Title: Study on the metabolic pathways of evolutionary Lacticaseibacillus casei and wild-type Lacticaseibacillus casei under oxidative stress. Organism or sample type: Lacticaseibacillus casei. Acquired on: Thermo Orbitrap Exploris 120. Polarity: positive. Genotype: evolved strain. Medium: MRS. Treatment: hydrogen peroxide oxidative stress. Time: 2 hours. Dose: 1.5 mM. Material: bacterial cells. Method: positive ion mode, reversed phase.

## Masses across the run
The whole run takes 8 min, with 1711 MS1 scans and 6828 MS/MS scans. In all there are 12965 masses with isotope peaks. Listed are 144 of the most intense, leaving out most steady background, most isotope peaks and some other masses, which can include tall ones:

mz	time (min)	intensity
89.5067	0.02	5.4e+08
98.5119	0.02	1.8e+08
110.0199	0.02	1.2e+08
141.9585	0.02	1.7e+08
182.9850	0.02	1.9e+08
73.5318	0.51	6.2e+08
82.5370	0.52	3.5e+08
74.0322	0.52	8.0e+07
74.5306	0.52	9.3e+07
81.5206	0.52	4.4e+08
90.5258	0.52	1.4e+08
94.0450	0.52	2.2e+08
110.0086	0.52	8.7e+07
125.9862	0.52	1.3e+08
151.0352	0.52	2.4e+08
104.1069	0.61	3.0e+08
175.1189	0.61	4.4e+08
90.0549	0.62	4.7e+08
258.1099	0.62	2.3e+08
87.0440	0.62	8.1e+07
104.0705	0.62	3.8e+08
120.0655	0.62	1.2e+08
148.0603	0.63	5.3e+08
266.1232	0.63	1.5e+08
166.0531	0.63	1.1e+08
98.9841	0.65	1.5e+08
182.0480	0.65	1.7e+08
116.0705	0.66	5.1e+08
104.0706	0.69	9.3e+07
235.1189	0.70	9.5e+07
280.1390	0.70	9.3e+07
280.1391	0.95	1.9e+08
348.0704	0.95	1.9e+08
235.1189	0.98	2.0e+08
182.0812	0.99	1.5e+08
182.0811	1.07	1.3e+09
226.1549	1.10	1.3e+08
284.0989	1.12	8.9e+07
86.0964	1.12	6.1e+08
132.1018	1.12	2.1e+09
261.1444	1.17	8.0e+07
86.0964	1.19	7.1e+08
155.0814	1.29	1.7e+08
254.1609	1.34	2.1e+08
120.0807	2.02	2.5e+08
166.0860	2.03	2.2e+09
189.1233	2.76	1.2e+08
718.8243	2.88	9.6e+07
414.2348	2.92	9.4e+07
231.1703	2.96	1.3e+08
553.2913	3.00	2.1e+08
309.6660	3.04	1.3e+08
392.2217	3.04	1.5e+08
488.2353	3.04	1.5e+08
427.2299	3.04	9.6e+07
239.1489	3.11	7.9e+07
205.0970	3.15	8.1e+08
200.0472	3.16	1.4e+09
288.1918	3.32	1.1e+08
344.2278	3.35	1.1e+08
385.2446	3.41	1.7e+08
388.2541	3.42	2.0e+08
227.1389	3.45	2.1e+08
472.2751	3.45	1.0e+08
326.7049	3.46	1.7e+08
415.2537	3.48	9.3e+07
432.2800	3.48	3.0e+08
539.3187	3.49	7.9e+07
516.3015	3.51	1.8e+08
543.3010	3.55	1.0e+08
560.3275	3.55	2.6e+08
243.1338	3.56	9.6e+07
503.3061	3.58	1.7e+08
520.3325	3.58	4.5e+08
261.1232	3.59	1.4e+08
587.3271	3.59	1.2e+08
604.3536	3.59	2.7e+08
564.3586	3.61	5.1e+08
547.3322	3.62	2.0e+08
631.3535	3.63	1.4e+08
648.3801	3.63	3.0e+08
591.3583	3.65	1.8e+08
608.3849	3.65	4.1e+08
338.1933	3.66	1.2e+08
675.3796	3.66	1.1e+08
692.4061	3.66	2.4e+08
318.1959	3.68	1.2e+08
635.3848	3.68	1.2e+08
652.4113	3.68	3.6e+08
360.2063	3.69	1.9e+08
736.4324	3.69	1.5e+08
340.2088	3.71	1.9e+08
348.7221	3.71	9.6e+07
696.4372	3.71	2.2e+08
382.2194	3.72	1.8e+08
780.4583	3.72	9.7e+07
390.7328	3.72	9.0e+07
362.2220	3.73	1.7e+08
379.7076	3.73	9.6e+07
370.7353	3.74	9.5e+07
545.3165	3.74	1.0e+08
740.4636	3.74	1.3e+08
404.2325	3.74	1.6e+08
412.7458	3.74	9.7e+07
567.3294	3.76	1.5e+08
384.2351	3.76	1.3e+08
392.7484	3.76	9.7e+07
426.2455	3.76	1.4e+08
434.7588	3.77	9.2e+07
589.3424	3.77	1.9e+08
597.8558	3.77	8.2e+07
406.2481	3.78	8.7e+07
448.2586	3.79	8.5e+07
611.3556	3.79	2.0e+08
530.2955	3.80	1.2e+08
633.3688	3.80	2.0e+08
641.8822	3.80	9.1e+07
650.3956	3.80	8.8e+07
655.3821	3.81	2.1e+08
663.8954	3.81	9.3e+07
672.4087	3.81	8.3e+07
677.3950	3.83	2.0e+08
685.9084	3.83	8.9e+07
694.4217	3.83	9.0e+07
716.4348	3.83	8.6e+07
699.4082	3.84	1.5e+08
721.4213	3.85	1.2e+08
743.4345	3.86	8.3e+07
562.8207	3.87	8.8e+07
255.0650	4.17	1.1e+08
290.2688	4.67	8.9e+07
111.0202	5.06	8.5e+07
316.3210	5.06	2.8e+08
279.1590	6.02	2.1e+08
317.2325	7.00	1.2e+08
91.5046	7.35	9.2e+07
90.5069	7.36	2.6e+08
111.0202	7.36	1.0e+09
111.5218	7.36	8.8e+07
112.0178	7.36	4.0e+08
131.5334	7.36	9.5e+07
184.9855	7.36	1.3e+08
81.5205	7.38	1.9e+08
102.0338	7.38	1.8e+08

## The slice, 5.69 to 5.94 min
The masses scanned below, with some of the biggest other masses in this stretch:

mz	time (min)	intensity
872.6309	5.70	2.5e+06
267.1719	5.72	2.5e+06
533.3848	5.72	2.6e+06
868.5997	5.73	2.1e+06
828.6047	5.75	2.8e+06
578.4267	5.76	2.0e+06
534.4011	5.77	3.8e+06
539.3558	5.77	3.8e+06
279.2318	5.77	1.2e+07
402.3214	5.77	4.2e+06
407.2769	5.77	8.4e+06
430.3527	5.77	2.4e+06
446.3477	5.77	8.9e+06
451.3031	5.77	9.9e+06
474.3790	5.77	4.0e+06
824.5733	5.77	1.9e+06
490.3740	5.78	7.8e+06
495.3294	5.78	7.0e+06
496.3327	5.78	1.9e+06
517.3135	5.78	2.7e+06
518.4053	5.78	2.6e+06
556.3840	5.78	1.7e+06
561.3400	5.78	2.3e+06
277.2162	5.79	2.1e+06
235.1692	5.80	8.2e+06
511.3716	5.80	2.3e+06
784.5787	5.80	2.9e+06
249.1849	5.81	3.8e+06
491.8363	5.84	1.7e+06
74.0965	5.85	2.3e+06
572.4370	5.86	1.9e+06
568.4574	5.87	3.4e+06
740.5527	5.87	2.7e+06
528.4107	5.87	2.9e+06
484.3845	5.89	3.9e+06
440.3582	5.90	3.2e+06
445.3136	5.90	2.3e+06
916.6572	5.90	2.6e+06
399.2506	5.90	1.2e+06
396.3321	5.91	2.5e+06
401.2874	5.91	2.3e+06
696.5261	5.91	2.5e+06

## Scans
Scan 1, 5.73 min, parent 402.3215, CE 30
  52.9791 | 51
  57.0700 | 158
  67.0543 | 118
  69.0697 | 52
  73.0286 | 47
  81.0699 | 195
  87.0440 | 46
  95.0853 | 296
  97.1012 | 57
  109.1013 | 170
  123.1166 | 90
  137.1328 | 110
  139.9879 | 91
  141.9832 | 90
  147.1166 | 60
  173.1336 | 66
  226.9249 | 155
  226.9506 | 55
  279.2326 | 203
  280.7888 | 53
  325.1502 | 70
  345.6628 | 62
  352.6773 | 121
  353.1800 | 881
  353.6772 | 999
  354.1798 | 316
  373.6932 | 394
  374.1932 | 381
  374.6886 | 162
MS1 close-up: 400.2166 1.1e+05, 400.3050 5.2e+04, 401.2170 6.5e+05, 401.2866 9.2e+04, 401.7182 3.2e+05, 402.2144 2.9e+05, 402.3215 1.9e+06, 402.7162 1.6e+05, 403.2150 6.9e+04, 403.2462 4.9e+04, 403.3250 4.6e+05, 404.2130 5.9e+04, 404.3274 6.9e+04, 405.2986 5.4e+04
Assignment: Tentative composition C22H44NO5+. This scan alone may not settle the call. Some main peaks are unassigned, so the spectrum may be mixed.

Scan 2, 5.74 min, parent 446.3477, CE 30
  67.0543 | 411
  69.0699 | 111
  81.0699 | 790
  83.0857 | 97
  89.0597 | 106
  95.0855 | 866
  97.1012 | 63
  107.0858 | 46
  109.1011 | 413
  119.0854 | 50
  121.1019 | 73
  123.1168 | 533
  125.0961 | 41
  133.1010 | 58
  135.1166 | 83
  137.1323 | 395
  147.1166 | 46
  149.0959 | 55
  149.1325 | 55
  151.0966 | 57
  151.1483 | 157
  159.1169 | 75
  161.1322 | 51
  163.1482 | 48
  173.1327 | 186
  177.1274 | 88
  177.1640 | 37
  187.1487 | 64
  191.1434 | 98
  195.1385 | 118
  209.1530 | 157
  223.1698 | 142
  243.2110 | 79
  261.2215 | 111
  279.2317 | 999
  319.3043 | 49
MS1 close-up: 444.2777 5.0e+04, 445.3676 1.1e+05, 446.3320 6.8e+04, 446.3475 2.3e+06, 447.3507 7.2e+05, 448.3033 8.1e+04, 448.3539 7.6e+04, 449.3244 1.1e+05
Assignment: Tentative composition C24H48NO6+. This spectrum alone may not be enough to confirm it.
Peaks:
- 67.0543 = C5H7+
- 69.0699 = C5H9+
- 81.0699 = C6H9+
- 83.0857 = C6H11+
- 95.0855 = C7H11+
- 97.1012 = C7H13+
- 107.0858 = C8H11+
- 109.1011 = C8H13+
- 119.0854 = C9H11+
- 121.1019 = C9H13+
- 123.1168 = C9H15+
- 125.0961 = C8H13O+
- 133.1010 = C10H13+
- 135.1166 = C10H15+
- 137.1323 = C10H17+
- 147.1166 = C11H15+
- 149.0959 = C10H13O+
- 149.1325 = C11H17+
- 151.0966 = C6H15O4+
- 151.1483 = C11H19+
- 159.1169 = C12H15+
- 161.1322 = C12H17+
- 163.1482 = C12H19+
- 173.1327 = C13H17+
- 177.1274 = C12H17O+
- 187.1487 = C14H19+
- 191.1434 = C13H19O+
- 195.1385 = C12H19O2+
- 209.1530 = C13H21O2+
- 223.1698 = C14H23O2+
- 243.2110 = C18H27+

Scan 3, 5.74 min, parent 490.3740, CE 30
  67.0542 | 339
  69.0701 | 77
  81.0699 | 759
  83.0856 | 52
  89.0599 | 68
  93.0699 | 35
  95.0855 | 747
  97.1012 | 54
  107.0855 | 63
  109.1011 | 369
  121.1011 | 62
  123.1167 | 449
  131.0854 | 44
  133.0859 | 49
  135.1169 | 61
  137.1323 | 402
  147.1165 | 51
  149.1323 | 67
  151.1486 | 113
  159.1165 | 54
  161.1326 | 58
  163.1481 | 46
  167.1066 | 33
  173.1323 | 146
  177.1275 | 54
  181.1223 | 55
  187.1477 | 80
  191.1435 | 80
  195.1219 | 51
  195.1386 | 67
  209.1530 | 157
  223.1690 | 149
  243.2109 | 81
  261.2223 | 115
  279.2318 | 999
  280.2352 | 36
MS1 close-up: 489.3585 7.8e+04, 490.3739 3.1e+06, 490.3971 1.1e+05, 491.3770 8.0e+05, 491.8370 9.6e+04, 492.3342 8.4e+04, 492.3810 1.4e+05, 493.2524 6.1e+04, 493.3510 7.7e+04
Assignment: Likely formula C26H48O7 ([M+NH4]+, ion C26H52NO7+). This spectrum alone may not be enough to confirm it.
Peaks:
- 67.0542 = C5H7+
- 69.0701 = C5H9+
- 81.0699 = C6H9+
- 83.0856 = C6H11+
- 95.0855 = C7H11+
- 97.1012 = C7H13+
- 107.0855 = C8H11+
- 109.1011 = C8H13+
- 121.1011 = C9H13+
- 123.1167 = C9H15+
- 131.0854 = C10H11+
- 135.1169 = C10H15+
- 137.1323 = C10H17+
- 147.1165 = C11H15+
- 149.1323 = C11H17+
- 151.1486 = C11H19+
- 159.1165 = C12H15+
- 161.1326 = C12H17+
- 163.1481 = C12H19+
- 173.1323 = C13H17+
- 177.1275 = C12H17O+
- 181.1223 = C11H17O2+
- 187.1477 = C14H19+
- 191.1435 = C13H19O+
- 195.1219 = C8H19O5+
- 195.1386 = C12H19O2+
- 209.1530 = C13H21O2+
- 223.1690 = C14H23O2+
- 243.2109 = C18H27+

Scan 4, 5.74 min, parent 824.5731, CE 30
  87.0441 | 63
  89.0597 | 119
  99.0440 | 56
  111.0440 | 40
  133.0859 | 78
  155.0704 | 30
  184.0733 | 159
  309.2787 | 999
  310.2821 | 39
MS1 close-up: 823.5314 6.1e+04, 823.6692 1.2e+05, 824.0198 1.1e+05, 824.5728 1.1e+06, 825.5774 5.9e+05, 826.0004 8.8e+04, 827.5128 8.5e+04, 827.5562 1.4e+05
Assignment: Tentative composition C42H82NO14+.
Peaks:
- 87.0441 = C4H7O2+
- 89.0597 = C4H9O2+
- 99.0440 = C5H7O2+
- 133.0859 = C6H13O3+
- 309.2787 = C20H37O2+

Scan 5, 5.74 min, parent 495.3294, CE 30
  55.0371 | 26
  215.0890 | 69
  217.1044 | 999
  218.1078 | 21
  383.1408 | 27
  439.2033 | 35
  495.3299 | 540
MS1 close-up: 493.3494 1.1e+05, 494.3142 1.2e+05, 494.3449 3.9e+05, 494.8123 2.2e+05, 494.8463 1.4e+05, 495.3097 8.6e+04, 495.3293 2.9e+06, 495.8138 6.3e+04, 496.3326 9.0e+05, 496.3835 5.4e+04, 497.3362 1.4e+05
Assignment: Appears at about the same time as scan 3, and together they fit one molecule, C26H48O7, as [M+NH4]+ there and [M+Na]+ here. Going by this scan only: Tentative composition C24H43N6O5+. This spectrum alone may not be enough to confirm it.
Peaks:
- 215.0890 = C6H11N6O3+
- 217.1044 = C6H13N6O3+
- 495.3299 = precursor

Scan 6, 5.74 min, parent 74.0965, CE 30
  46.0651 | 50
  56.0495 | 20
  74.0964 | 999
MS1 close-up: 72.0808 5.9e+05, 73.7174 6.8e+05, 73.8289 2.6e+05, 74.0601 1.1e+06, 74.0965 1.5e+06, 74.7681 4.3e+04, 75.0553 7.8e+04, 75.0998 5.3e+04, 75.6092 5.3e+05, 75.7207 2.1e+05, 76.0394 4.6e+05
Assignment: The ion is C4H12N+. Class: Organonitrogen compounds. Possibly formed in the source. The spectrum may be mixed.
Peaks:
- 46.0651 = C2H8N+ loss of C2H4
- 74.0964 = precursor

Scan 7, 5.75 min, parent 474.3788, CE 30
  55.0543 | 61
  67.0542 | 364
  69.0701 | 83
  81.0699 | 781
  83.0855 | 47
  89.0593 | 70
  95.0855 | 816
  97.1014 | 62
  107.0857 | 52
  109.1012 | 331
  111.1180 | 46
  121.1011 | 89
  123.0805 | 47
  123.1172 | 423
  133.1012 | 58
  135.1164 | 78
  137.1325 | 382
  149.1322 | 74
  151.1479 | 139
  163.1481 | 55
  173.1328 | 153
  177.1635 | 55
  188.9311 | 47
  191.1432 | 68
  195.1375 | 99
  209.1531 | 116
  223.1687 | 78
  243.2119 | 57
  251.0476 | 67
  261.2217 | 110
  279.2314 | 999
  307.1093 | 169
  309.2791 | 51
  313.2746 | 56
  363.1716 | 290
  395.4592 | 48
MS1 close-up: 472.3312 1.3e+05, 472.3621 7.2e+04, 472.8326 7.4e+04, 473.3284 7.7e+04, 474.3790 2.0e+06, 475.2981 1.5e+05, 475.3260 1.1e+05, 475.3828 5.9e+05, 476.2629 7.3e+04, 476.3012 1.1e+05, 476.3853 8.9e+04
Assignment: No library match. Candidate ion formulas, none certain: C26H52NO6+, score 0.72. Under C26H52NO6+: peaks explained: 313.2746 C19H37O3+, 309.2791 C20H37O2+, 223.1687 C14H23O2+, 209.1531 C13H21O2+, 195.1375 C12H19O2+, 191.1432 C13H19O+, 177.1635 C13H21+, 173.1328 C13H17+, 163.1481 C12H19+, 151.1479 C11H19+, 149.1322 C11H17+, 137.1325 C10H17+, 135.1164 C10H15+, 133.1012 C10H13+, 123.1172 C9H15+, 123.0805 C8H11O+, 121.1011 C9H13+, 109.1012 C8H13+, 107.0857 C8H11+, 97.1014 C7H13+, 95.0855 C7H11+, 83.0855 C6H11+, 81.0699 C6H9+, 69.0701 C5H9+, 67.0542 C5H7+, 55.0543 C4H7+.

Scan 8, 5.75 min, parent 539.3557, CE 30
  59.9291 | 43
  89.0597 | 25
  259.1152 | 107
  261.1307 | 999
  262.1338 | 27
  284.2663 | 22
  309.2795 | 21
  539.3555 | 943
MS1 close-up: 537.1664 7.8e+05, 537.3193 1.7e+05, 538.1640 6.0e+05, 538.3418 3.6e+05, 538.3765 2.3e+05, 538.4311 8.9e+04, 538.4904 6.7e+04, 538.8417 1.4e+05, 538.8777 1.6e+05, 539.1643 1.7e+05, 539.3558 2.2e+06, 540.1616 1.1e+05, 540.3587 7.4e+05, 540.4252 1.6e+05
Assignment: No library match. Formula: undetermined.

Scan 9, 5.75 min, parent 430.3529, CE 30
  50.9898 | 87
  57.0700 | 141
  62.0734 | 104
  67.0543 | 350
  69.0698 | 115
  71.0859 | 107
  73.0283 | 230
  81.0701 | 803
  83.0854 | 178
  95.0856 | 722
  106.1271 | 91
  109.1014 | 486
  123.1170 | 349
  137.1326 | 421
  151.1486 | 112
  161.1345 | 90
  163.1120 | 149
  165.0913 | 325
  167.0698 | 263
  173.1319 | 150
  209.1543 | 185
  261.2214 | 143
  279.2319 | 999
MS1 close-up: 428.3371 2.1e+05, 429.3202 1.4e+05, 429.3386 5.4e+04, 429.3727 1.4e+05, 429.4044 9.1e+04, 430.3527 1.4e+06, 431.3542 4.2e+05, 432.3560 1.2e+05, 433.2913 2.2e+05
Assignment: Tentative composition C24H48NO5+. This spectrum alone may not be enough to confirm it.
Peaks:
- 57.0700 = C4H9+
- 67.0543 = C5H7+
- 69.0698 = C5H9+
- 71.0859 = C5H11+
- 73.0283 = C3H5O2+
- 81.0701 = C6H9+
- 83.0854 = C6H11+
- 95.0856 = C7H11+
- 109.1014 = C8H13+
- 123.1170 = C9H15+
- 137.1326 = C10H17+
- 151.1486 = C11H19+
- 163.1120 = C11H15O+
- 165.0913 = C10H13O2+
- 167.0698 = C9H11O3+
- 173.1319 = C13H17+
- 209.1543 = C13H21O2+

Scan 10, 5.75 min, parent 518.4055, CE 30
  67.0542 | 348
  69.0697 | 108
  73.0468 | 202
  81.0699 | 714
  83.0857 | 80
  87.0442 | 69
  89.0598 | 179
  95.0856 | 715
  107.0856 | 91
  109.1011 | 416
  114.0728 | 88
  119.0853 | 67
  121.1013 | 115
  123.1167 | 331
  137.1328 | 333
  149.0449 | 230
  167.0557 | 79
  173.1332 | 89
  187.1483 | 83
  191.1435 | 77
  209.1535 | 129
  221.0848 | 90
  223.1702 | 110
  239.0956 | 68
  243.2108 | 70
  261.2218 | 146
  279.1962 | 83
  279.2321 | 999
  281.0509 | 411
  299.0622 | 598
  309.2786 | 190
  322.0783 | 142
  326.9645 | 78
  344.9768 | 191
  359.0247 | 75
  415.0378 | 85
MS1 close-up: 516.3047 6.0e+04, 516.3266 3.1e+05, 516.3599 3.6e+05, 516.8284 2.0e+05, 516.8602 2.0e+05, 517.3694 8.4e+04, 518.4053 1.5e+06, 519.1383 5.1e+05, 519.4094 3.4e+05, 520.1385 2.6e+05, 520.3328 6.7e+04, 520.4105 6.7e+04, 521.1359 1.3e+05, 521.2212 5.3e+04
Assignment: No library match. Formula: undetermined. By mass alone: 137.1328 C10H17+, 123.1167 C9H15+, 121.1013 C9H13+, 119.0853 C9H11+, 109.1011 C8H13+, 107.0856 C8H11+, 95.0856 C7H11+, 89.0598 C4H9O2+, 87.0442 C4H7O2+, 83.0857 C6H11+, 81.0699 C6H9+, 69.0697 C5H9+, 67.0542 C5H7+.

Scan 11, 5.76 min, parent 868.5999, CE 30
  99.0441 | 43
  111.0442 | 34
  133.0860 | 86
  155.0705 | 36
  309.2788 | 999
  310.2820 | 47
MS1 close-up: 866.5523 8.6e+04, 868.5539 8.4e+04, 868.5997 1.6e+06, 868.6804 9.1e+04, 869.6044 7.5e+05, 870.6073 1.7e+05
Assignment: Likely formula C44H82O15 ([M+NH4]+, ion C44H86NO15+).
Structure candidates for C44H82O15 [M+NH4]+, most likely first:
- CCCCCCCCC=CCCCCCCCC(=O)OCCOCCOCCOCCOCCOCCOCCOCCOCCOCCOC(=O)CCCCC(=O)O (in silico) (17%)
- not listed (83%)
Peaks:
- 99.0441 = C5H7O2+
- 133.0860 = C6H13O3+
- 309.2788 = C20H37O2+

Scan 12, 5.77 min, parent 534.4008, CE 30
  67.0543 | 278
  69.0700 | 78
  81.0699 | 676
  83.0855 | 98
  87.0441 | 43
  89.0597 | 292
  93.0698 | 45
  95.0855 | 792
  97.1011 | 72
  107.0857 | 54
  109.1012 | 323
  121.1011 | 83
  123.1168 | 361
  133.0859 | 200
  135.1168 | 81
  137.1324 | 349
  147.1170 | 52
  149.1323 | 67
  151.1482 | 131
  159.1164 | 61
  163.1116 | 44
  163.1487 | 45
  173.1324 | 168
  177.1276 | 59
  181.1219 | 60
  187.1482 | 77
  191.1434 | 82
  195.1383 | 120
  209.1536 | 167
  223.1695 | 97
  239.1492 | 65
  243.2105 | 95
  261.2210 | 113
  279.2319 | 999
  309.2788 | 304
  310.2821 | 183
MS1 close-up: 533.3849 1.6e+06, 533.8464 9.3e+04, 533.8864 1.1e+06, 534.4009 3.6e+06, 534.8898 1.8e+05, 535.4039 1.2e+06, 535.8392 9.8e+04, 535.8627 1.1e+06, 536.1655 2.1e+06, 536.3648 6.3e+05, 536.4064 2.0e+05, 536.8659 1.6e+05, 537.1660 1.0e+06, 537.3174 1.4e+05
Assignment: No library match. Candidate ion formulas, none certain: C28H56NO8+, score 0.66. If right, neutral C28H52O8, [M+NH4]+. Under C28H56NO8+: peaks explained: 309.2788 C20H37O2+, 279.2319 C18H31O2+, 261.2210 C18H29O+, 243.2105 C18H27+, 239.1492 C10H23O6+, 223.1695 C14H23O2+, 209.1536 C13H21O2+, 195.1383 C12H19O2+, 191.1434 C13H19O+, 187.1482 C14H19+, 181.1219 C11H17O2+, 177.1276 C12H17O+, 173.1324 C13H17+, 163.1487 C12H19+, 163.1116 C11H15O+, 159.1164 C12H15+, 151.1482 C11H19+, 149.1323 C11H17+, 147.1170 C11H15+, 137.1324 C10H17+, 135.1168 C10H15+, 123.1168 C9H15+, 121.1011 C9H13+, 109.1012 C8H13+, 107.0857 C8H11+, 97.1011 C7H13+, 95.0855 C7H11+, 93.0698 C7H9+, 87.0441 C4H7O2+, 83.0855 C6H11+, 81.0699 C6H9+, 69.0700 C5H9+, 67.0543 C5H7+.

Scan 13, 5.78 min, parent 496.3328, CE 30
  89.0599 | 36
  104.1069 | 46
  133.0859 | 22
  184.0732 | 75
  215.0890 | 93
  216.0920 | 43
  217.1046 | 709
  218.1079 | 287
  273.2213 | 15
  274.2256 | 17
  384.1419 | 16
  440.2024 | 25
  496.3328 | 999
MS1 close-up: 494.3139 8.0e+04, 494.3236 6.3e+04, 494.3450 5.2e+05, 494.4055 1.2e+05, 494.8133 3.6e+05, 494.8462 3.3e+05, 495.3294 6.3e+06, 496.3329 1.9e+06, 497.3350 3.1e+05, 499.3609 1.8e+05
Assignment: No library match. Formula: undetermined. By mass alone: 104.1069 C5H14NO+, 89.0599 C4H9O2+.

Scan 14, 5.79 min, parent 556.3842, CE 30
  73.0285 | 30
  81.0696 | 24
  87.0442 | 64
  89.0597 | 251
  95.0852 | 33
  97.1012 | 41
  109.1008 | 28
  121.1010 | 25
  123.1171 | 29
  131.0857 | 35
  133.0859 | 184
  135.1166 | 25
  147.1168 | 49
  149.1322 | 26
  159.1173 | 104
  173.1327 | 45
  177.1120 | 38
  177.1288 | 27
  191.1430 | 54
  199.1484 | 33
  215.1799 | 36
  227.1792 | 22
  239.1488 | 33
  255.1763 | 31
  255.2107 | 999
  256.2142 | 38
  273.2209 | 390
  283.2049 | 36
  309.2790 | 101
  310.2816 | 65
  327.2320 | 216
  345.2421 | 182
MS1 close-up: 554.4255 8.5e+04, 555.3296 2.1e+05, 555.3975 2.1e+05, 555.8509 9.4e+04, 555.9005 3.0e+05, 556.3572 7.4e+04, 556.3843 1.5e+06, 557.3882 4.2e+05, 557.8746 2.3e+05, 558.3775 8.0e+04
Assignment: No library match. Formula: undetermined. By mass alone: 133.0859 C6H13O3+, 89.0597 C4H9O2+, 87.0442 C4H7O2+.

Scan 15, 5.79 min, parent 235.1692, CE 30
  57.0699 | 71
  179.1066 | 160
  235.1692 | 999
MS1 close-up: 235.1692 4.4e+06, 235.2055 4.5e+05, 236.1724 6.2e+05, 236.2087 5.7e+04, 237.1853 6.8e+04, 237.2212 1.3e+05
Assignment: [M+H]+ of C15H22O2, probably 3,5-Ditert-butyl-4-hydroxybenzaldehyde, CC(C)(C)c1cc(C=O)cc(C(C)(C)C)c1O.
Structure candidates for C15H22O2 [M+H]+, most likely first:
- 3,5-Ditert-butyl-4-hydroxybenzaldehyde, CC(C)(C)c1cc(C=O)cc(C(C)(C)C)c1O (88%)
- 3,5-Di-tert-butylsalicylaldehyde, CC(C)(C)c1cc(C=O)c(O)c(C(C)(C)C)c1 (6%)
- not listed (6%)
Peaks:
- 57.0699 = C4H9+ loss of C11H14O2
- 179.1066 = C11H15O2+ loss of C4H8
- 235.1692 = precursor

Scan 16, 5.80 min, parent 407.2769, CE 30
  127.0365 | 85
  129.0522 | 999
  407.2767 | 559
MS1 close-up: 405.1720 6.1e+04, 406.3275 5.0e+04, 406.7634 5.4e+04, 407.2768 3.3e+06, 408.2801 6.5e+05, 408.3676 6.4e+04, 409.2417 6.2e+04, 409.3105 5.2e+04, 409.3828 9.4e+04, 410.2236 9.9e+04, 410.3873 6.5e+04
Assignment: Likely formula C22H40O5 ([M+Na]+, ion C22H40NaO5+).
Peaks:
- 127.0365 = C4H8NaO3+
- 129.0522 = C4H10NaO3+
- 407.2767 = precursor

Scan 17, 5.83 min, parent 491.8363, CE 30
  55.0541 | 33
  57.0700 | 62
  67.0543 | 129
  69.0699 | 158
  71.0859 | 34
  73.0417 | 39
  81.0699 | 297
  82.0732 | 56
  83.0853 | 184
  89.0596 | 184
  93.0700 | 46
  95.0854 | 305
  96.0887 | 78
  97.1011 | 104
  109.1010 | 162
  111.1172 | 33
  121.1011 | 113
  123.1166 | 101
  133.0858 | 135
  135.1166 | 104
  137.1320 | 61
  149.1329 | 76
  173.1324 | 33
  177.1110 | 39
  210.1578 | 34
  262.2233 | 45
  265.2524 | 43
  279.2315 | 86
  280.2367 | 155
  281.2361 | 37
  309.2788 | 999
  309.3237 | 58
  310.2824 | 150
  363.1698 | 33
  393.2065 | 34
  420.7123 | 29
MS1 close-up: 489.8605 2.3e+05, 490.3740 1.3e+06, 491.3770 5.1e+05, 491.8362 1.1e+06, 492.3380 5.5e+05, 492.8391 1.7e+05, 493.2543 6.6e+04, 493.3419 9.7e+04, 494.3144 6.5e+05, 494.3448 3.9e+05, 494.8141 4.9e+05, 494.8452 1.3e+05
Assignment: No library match. Formula: undetermined. By mass alone: 149.1329 C11H17+, 137.1320 C10H17+, 135.1166 C10H15+, 133.0858 C6H13O3+, 123.1166 C9H15+, 121.1011 C9H13+, 109.1010 C8H13+, 97.1011 C7H13+, 95.0854 C7H11+, 89.0596 C4H9O2+, 83.0853 C6H11+, 81.0699 C6H9+, 69.0699 C5H9+, 67.0543 C5H7+, 57.0700 C4H9+.

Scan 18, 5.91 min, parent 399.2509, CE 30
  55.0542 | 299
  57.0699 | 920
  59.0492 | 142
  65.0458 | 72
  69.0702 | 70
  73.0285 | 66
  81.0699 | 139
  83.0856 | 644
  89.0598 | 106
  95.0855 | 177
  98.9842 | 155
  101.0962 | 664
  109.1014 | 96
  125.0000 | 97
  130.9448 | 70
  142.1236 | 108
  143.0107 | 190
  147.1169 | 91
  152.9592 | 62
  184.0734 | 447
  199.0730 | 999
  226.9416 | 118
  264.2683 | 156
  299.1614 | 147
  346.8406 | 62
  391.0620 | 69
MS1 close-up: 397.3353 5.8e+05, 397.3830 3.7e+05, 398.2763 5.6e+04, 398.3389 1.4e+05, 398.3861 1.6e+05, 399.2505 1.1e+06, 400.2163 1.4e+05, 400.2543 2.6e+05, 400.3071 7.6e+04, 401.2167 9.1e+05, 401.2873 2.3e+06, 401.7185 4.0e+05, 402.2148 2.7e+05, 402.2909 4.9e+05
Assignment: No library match. Formula: undetermined. By mass alone: 147.1169 C11H15+, 109.1014 C8H13+, 101.0962 C6H13O+, 95.0855 C7H11+, 89.0598 C4H9O2+, 83.0856 C6H11+, 81.0699 C6H9+, 73.0285 C3H5O2+, 69.0702 C5H9+, 59.0492 C3H7O+, 57.0699 C4H9+, 55.0542 C4H7+.

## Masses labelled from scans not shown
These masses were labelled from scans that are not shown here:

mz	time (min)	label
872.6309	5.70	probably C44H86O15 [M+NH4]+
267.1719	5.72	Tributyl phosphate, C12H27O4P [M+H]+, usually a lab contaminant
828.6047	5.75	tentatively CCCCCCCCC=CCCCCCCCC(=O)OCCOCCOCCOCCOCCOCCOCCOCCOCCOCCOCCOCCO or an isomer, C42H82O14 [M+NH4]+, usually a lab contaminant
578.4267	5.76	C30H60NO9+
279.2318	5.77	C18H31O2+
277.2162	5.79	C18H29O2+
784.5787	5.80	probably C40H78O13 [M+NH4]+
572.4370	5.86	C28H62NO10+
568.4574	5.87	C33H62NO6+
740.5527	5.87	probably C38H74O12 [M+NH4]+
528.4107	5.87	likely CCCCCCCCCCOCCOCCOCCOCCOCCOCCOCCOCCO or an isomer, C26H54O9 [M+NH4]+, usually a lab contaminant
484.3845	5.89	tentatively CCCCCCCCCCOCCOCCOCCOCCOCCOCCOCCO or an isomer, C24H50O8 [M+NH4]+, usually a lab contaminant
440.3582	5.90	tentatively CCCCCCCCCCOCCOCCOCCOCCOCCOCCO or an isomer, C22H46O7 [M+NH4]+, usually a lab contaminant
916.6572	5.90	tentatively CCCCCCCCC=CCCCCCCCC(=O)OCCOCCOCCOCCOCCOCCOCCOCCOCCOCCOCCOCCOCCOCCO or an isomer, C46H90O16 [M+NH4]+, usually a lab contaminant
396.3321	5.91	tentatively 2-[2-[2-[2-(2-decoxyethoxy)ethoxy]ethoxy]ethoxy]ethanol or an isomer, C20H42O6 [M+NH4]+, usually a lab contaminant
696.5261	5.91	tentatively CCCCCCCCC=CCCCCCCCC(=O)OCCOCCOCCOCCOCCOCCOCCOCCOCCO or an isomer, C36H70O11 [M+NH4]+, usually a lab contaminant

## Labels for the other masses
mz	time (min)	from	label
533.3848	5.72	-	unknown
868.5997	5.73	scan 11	probably C44H82O15 [M+NH4]+
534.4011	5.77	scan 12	unknown
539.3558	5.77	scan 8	unknown
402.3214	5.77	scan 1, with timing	probably [M+NH4]+ of the molecule that gives 407.2769 (C22H40O5)
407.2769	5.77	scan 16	probably C22H40O5 [M+Na]+
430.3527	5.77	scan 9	tentatively C24H48NO5+
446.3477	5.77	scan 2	tentatively C24H48NO6+
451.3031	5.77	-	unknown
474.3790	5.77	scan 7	unknown
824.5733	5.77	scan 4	tentatively C42H82NO14+
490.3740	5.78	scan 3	probably C26H48O7 [M+NH4]+
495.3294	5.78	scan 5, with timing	tentatively C24H43N6O5+, though it may just be [M+Na]+ of the molecule that gives 490.3740 (C26H48O7)
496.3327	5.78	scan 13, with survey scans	probably an isotope peak of 495.3294
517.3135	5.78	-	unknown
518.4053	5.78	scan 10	unknown
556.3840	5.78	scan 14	unknown
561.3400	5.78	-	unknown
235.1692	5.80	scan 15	likely 3,5-Ditert-butyl-4-hydroxybenzaldehyde, C15H22O2 [M+H]+, usually a lab contaminant
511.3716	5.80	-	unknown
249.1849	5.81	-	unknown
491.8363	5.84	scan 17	unknown
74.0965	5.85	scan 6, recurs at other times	C4H12N+ (the spectrum may be mixed) (perhaps background, or a peak's tail)
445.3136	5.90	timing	probably [M+Na]+ of the molecule that gives 440.3582 (tentatively CCCCCCCCCCOCCOCCOCCOCCOCCOCCO or an isomer), usually a lab contaminant
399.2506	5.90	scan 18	unknown
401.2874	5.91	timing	probably [M+Na]+ of the molecule that gives 396.3321 (C20H42O6), usually a lab contaminant

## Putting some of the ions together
- At 5.77 min, 2 masses probably come from one molecule, C22H40O5: 407.2769 [M+Na]+ and 402.3214 [M+NH4]+.
- At 5.90 min, 2 masses probably come from one molecule, tentatively CCCCCCCCCCOCCOCCOCCOCCOCCOCCO or an isomer (C22H46O7), usually a lab contaminant: 440.3582 [M+NH4]+ and 445.3136 [M+Na]+.
- At 5.91 min, 2 masses probably come from one molecule, tentatively 2-[2-[2-[2-(2-decoxyethoxy)ethoxy]ethoxy]ethoxy]ethanol or an isomer (C20H42O6), usually a lab contaminant: 396.3321 [M+NH4]+ and 401.2874 [M+Na]+.